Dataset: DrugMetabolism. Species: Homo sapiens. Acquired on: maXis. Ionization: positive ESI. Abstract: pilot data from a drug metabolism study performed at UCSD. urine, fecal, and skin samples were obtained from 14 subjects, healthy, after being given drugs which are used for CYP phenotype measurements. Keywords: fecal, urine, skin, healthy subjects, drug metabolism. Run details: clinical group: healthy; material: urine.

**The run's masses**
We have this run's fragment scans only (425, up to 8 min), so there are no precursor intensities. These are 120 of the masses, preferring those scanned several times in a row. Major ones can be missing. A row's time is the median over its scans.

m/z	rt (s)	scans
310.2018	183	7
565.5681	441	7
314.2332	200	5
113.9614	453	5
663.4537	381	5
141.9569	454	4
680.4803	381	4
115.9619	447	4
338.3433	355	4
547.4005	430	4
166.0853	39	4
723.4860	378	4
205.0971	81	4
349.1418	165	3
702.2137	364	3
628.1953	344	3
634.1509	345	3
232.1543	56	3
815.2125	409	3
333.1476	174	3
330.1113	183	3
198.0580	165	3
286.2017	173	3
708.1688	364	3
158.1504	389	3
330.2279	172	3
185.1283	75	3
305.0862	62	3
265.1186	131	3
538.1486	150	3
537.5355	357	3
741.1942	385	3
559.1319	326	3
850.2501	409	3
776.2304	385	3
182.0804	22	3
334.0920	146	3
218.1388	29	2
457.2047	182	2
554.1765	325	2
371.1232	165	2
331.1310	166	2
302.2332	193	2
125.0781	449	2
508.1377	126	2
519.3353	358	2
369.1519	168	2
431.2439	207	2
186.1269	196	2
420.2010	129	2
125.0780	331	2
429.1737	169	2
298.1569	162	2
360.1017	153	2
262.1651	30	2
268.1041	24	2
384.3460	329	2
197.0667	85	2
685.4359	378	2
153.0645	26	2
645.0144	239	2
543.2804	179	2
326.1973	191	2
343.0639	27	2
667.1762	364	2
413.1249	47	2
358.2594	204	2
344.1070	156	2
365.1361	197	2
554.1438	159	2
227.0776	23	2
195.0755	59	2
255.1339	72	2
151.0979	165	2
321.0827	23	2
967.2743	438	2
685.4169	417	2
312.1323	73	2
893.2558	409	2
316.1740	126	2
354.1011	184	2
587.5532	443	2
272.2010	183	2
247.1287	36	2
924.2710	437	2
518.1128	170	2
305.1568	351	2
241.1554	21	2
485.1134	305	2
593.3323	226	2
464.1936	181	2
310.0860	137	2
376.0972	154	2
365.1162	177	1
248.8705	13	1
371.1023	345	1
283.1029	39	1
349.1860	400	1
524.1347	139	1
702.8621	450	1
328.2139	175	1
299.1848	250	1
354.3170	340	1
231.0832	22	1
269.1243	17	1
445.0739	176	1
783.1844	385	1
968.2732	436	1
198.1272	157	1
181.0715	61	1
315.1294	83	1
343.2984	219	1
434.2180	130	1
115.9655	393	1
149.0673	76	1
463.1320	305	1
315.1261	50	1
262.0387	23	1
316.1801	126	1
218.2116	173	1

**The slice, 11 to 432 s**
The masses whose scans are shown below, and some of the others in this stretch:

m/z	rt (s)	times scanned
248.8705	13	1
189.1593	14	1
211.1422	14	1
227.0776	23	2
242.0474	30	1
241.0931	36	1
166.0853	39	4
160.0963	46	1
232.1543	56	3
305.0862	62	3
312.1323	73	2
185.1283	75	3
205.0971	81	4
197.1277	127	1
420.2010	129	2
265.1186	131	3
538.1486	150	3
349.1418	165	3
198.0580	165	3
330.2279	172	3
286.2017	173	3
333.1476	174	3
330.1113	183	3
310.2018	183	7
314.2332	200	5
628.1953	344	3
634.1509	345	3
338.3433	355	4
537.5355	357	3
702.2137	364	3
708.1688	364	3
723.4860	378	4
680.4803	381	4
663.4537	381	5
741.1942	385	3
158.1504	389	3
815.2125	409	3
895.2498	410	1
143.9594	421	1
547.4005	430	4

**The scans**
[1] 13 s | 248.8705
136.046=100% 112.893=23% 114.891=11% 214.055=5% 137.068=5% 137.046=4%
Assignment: Reads as inorganic or metal-containing ion. This scan alone may not settle the call. (p = 0.78)

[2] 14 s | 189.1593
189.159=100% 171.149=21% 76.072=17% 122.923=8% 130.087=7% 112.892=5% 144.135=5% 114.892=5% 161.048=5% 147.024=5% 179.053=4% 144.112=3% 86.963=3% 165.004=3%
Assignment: Composition C9H21N2O2+; not identified further.

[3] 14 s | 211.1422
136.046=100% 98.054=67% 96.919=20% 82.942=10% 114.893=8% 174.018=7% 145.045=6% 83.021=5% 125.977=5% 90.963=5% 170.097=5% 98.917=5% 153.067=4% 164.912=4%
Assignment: Composition C9H20N2NaO2+; not identified further. Another ion of the same compound would help confirm this. Much of the strong signal is not assigned to this ion.

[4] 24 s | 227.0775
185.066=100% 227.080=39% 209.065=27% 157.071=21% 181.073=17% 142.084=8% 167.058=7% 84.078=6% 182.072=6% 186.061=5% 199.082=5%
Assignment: [M+H]+ of C8H10N4O4, probably 5-Acetylamino-6-formylamino-3-methyluracil, CC(=O)Nc1c(NC=O)[nH]c(=O)n(C)c1=O. (p = 0.78). Class: Organonitrogen compounds.
Candidates for C8H10N4O4 [M+H]+, with the chance of each: 5-Acetylamino-6-formylamino-3-methyluracil, CC(=O)Nc1c(NC=O)[nH]c(=O)n(C)c1=O: 78%; other: 22%
Fragment ions: 209.065 C8H9N4O3+ loss of H2O; 199.082 C7H11N4O3+ loss of CO; 185.066 C6H9N4O3+ loss of C2H2O; 181.073 C7H9N4O2+ loss of CH2O2; 157.071 C5H9N4O2+ loss of C3H2O2

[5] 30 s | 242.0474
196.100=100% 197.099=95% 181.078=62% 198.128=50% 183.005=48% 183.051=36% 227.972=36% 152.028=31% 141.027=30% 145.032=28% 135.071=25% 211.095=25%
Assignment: Ion formula probably C8H13NNaO4S+. This scan alone may not settle the call.

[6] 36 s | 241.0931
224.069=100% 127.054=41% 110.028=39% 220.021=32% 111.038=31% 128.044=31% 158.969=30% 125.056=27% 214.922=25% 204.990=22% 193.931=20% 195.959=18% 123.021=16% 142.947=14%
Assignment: Composition C9H13N4O4+; not identified further. This scan alone may not settle the call. Much of the strong signal is not assigned to this ion.

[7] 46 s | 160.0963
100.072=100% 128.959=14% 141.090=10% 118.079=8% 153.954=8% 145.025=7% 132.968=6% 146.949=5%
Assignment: Ion formula probably C7H14NO3+. Much of the strong signal is not assigned to this ion.

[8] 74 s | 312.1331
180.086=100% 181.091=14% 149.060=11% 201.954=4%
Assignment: [M+H]+ of C12H17N5O5; a weak lead is N2,N2-Dimethylguanosine, CN(C)c1nc2c(ncn2C2OC(CO)C(O)C2O)c(=O)[nH]1 or something close to it. (p = 0.55).
Candidates for C12H17N5O5 [M+H]+, with the chance of each: N2,N2-Dimethylguanosine, CN(C)c1nc2c(ncn2C2OC(CO)C(O)C2O)c(=O)[nH]1: 48%; other: 52%
Fragment ions: 149.060 C9H9O2+

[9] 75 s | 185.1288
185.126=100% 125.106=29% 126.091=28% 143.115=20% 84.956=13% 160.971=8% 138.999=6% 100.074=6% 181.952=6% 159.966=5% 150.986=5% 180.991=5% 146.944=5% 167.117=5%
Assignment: Tentatively N-[3-(2-oxopyrrolidin-1-yl)propyl]acetamide, CC(=O)NCCCN1CCCC1=O (C9H16N2O2, [M+H]+).

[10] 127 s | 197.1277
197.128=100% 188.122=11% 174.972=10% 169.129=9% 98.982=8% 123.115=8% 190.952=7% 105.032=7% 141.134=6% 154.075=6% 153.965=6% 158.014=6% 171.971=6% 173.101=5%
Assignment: Ion formula probably C10H17N2O2+. Another ion of the same compound would help confirm this.

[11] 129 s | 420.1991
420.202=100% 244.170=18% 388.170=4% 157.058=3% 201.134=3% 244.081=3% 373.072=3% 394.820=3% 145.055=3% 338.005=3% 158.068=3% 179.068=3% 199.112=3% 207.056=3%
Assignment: [M+H]+ of C22H29NO7; a weak lead is O=C(O)C1OC(Oc2ccc3c(c2)C24CCCCC2C(C3)NCC4)C(O)C(O)C1O or something close to it. This scan alone may not settle the call. (p = 0.56).
Fragment ions: 420.202 C22H30NO7+ precursor; 388.170 C21H26NO6+ loss of CH4O; 244.170 C16H22NO+; 244.081 C10H14NO6+; 199.112 C14H15O+; 179.068 C10H11O3+

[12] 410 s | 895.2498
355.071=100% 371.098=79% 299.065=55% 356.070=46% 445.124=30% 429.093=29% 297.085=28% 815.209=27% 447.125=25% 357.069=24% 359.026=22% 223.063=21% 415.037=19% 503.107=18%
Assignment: Reads as siloxane background ion. (p = 0.95)

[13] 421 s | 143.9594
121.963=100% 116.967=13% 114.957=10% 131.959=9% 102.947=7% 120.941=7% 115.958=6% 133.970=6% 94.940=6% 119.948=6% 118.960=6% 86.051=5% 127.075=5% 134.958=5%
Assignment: Reads as inorganic or metal-containing ion. This scan alone may not settle the call. (p = 0.76)

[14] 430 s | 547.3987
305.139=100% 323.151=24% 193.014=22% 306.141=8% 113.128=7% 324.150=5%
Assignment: Ion C33H55O6+, likely [M+H]+ of C33H54O6; structure open. This scan alone may not settle the call. (p = 0.91).
Candidates for C33H54O6 [M+H]+, with the chance of each: Tris(2-ethylhexyl)trimellitate, CCCCC(CC)COC(=O)c1ccc(C(=O)OCC(CC)CCCC)c(C(=O)OCC(CC)CCCC)c1: 20%; trioctyl benzene-1,2,4-tricarboxylate, CCCCCCCCOC(=O)c1ccc(C(=O)OCCCCCCCC)c(C(=O)OCCCCCCCC)c1: 17%; CCCCCC(C)COC(=O)c1ccc(C(=O)OCCC(C)CCCC)c(C(=O)OCCCCC(C)CC)c1: 3%; trioctan-2-yl benzene-1,2,4-tricarboxylate, CCCCCCC(C)OC(=O)c1ccc(C(=O)OC(C)CCCCCC)c(C(=O)OC(C)CCCCCC)c1: 3%; other: 57%
Fragment ions: 305.139 C17H21O5+; 193.014 C9H5O5+

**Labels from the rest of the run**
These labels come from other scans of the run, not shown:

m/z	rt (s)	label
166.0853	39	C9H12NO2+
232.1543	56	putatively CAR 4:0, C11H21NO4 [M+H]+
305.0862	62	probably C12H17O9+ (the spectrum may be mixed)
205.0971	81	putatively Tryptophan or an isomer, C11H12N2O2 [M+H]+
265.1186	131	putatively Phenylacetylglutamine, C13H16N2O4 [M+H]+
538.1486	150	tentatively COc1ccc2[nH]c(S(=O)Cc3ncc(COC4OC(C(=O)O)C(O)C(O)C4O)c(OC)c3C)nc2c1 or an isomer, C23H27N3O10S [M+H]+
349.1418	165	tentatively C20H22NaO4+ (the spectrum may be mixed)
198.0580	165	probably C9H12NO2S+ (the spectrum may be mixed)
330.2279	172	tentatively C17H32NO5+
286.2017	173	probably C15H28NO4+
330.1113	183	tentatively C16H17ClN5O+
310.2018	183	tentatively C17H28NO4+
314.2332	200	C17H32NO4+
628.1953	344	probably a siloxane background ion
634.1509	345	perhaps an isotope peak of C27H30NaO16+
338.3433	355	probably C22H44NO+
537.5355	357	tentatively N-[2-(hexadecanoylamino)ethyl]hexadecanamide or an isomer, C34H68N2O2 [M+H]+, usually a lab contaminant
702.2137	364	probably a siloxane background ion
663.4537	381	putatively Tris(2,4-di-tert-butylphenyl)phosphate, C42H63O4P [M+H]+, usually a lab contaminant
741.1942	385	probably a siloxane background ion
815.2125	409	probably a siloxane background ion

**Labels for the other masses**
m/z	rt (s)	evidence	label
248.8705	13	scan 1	probably an inorganic or metal-containing ion
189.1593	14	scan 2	probably C9H21N2O2+
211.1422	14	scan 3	probably C9H20N2NaO2+ (the spectrum may be mixed)
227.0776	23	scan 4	likely 5-Acetylamino-6-formylamino-3-methyluracil, C8H10N4O4 [M+H]+
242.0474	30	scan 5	tentatively C8H13NNaO4S+
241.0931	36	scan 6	probably C9H13N4O4+ (the spectrum may be mixed)
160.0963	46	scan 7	tentatively C7H14NO3+ (the spectrum may be mixed)
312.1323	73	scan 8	tentatively N2,N2-Dimethylguanosine or an isomer, C12H17N5O5 [M+H]+
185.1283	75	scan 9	tentatively N-[3-(2-oxopyrrolidin-1-yl)propyl]acetamide, C9H16N2O2 [M+H]+
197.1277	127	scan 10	tentatively C10H17N2O2+
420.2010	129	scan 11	tentatively O=C(O)C1OC(Oc2ccc3c(c2)C24CCCCC2C(C3)NCC4)C(O)C(O)C1O or an isomer, C22H29NO7 [M+H]+
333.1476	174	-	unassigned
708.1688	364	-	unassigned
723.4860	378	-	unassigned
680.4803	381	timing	probably [M+NH4]+ of the molecule that gives 663.4537 (putatively Tris(2,4-di-tert-butylphenyl)phosphate), usually a lab contaminant
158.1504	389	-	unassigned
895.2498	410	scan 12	probably a siloxane background ion
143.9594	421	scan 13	probably an inorganic or metal-containing ion
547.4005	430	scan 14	probably C33H54O6 [M+H]+

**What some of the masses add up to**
- At 381 s, 2 masses probably come from one molecule, putatively Tris(2,4-di-tert-butylphenyl)phosphate (C42H63O4P), usually a lab contaminant: 663.4537 [M+H]+ and 680.4803 [M+NH4]+.